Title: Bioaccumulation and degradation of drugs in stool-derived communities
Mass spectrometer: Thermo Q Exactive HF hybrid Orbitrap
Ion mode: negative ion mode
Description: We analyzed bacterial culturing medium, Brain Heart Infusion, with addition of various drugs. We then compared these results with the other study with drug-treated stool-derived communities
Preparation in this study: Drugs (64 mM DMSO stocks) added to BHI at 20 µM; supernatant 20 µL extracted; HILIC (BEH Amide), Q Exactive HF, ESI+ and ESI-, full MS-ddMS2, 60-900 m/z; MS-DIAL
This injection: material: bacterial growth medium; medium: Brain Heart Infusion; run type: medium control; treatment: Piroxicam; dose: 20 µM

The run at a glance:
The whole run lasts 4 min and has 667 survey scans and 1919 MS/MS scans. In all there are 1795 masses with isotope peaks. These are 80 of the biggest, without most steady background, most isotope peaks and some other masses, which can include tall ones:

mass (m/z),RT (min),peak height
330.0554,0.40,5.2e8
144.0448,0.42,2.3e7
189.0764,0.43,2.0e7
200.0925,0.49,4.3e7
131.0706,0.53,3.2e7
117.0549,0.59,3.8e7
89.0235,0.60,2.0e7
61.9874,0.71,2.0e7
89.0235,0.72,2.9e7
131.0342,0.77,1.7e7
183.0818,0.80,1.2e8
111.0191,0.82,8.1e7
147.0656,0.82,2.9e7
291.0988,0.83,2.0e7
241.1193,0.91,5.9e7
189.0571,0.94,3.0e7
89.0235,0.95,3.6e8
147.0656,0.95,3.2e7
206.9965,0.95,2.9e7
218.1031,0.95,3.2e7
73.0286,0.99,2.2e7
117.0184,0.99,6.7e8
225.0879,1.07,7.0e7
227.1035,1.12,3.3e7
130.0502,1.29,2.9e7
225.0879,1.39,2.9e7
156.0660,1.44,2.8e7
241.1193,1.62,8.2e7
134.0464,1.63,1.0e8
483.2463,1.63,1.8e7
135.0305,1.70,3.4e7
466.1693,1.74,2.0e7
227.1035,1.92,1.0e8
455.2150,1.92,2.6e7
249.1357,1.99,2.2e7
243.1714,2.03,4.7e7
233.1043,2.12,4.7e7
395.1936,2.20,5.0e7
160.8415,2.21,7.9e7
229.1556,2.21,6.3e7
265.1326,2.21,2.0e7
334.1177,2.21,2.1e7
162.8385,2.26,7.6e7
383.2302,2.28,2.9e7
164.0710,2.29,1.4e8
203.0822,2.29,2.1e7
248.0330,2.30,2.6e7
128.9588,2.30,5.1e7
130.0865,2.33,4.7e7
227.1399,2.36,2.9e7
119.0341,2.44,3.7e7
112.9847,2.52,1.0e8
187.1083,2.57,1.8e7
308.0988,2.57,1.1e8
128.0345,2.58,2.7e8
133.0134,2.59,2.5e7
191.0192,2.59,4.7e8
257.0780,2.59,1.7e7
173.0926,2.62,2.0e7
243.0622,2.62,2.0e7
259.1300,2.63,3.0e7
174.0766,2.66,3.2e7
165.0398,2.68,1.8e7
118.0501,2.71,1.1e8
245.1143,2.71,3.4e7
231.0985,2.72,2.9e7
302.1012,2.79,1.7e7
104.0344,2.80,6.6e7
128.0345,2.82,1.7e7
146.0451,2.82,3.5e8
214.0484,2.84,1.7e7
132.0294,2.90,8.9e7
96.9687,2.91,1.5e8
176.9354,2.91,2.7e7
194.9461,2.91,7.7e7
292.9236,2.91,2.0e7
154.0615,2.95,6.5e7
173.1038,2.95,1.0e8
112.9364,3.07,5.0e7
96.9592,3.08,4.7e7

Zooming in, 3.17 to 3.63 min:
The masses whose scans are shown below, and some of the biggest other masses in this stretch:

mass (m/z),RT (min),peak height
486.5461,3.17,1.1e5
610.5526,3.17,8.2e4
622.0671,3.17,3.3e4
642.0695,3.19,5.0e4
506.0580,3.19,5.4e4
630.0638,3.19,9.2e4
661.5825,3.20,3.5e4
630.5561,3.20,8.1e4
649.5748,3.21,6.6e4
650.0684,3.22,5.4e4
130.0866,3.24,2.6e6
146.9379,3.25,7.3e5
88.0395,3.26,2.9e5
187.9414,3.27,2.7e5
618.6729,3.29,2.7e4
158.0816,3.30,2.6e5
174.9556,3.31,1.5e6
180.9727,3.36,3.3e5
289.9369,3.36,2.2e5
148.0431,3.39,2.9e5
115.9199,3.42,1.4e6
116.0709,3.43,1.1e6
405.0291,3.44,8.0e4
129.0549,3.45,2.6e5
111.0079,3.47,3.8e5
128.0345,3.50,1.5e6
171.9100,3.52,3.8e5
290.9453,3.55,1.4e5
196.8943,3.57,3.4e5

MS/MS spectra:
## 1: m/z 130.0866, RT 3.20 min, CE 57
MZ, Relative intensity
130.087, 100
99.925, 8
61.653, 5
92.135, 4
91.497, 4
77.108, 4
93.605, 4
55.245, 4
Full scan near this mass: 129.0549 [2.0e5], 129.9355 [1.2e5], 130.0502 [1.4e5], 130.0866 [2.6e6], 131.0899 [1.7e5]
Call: Ion formula probably C6H12NO2-. A better scan would help confirm this.

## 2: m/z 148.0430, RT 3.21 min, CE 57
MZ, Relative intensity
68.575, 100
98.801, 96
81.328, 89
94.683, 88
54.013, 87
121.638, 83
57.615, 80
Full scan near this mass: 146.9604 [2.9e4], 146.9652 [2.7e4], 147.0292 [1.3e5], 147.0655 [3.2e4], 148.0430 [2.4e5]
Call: Ion formula probably C5H8NO4-. What was isolated is the M+2 isotope of that ion.

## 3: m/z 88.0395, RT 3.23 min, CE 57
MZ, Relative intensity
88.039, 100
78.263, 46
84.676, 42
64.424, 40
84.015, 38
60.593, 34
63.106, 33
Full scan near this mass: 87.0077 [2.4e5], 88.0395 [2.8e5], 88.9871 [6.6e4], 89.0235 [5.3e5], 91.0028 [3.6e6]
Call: Ion formula probably C3H6NO2-. Possibly formed in the source. Much of the strong signal is not assigned to this ion.

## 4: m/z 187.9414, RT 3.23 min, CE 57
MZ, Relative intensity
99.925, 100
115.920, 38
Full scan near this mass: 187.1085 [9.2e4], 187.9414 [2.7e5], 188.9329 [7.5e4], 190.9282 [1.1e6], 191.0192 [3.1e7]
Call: Reads as inorganic or metal-containing ion.

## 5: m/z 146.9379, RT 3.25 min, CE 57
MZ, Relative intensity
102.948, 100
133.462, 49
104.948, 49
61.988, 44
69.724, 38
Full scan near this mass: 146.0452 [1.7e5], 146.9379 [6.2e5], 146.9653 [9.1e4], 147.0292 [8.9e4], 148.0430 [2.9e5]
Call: Reads as inorganic or metal-containing ion. A better scan would help confirm this.

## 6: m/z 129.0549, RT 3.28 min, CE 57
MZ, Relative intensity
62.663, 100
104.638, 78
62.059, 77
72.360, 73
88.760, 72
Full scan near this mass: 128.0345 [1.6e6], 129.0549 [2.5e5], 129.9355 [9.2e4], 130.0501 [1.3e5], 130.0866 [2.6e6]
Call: Ion formula probably C6H9O3-. A better scan would help confirm this. Much of the strong signal is not assigned to this ion. The spectrum may be mixed.

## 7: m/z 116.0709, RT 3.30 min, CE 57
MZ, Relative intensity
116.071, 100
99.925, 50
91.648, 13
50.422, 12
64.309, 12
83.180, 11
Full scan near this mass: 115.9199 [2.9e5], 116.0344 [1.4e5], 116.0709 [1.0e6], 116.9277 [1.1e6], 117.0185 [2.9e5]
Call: Composition C5H10NO2-; not identified further. A better scan would help confirm this.

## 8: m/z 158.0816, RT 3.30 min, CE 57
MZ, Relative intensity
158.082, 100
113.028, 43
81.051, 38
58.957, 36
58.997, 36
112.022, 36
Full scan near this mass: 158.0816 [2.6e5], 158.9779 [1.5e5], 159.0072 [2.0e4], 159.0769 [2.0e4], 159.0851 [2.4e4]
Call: Ion formula probably C7H12NO3-. A better scan would help confirm this. Much of the strong signal is not assigned to this ion.

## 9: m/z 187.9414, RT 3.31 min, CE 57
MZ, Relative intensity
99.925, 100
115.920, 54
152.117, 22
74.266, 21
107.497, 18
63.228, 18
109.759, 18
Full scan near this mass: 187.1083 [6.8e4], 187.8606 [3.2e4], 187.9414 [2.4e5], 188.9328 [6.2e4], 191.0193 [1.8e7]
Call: Reads as inorganic or metal-containing ion. A better scan would help confirm this.

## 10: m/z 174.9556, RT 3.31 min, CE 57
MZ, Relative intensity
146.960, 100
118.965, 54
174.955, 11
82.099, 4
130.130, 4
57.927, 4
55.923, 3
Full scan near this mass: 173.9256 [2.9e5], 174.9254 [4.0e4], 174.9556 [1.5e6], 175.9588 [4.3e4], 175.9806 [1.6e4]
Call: Reads as inorganic or metal-containing ion. A better scan would help confirm this.

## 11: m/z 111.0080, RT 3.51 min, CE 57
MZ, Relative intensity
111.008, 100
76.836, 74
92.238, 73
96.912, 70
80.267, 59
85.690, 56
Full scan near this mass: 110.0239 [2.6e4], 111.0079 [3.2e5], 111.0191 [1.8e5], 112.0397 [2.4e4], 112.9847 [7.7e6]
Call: Ion formula probably C5H3O3-. A better scan would help confirm this. Much of the strong signal is not assigned to this ion.

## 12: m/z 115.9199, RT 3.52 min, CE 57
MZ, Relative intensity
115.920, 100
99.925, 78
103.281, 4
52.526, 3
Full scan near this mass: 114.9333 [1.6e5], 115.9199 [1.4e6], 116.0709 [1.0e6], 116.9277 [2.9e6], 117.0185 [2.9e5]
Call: Reads as inorganic or metal-containing ion. A better scan would help confirm this.

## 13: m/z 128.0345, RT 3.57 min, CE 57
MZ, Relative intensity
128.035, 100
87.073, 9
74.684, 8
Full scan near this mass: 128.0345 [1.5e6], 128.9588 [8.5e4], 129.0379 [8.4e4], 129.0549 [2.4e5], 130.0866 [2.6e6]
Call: Composition C5H6NO3-; not identified further. A better scan would help confirm this.

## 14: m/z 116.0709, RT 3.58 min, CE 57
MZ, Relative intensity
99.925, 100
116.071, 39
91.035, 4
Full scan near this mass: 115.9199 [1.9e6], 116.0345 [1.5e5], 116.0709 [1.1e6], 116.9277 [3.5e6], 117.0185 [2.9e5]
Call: Ion formula probably C5H10NO2-. A better scan would help confirm this. The spectrum may be mixed.

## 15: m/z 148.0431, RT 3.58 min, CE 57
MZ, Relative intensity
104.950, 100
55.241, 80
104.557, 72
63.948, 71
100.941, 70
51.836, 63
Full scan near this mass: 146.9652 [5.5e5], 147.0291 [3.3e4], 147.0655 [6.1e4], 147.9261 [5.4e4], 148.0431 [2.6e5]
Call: Ion formula probably C5H10NO2S-. Much of the strong signal is not assigned to this ion.

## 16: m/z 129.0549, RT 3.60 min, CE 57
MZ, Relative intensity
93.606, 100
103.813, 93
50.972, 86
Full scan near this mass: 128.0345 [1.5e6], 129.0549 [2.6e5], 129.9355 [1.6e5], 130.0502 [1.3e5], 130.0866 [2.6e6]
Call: Ion formula probably C6H9O3-. A better scan would help confirm this. Much of the strong signal is not assigned to this ion.

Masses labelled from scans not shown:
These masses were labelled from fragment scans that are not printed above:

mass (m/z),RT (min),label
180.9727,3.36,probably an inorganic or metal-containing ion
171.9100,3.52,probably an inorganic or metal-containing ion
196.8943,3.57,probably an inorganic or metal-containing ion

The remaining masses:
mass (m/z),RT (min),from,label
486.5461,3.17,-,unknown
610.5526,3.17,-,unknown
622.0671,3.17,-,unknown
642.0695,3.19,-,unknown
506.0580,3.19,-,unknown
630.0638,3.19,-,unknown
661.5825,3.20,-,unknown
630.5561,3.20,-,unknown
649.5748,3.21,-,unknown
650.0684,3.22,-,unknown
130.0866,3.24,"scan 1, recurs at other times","tentatively C6H12NO2- (perhaps background, or a peak's tail)"
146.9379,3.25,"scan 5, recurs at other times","probably an inorganic or metal-containing ion (perhaps background, or a peak's tail)"
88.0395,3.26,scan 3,tentatively C3H6NO2- (the spectrum may be mixed)
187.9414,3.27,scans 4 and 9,probably an inorganic or metal-containing ion
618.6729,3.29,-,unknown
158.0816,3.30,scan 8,tentatively C7H12NO3- (the spectrum may be mixed)
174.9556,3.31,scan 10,probably an inorganic or metal-containing ion
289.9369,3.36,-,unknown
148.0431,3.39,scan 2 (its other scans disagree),perhaps an isotope peak of C5H8NO4-
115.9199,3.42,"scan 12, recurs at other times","probably an inorganic or metal-containing ion (perhaps background, or a peak's tail)"
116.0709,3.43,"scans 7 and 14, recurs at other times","probably C5H10NO2- (perhaps background, or a peak's tail)"
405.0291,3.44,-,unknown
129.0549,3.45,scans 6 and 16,tentatively C6H9O3- (the spectrum may be mixed)
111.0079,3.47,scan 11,tentatively C5H3O3- (the spectrum may be mixed)
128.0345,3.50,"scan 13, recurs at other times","probably C5H6NO3- (perhaps background, or a peak's tail)"
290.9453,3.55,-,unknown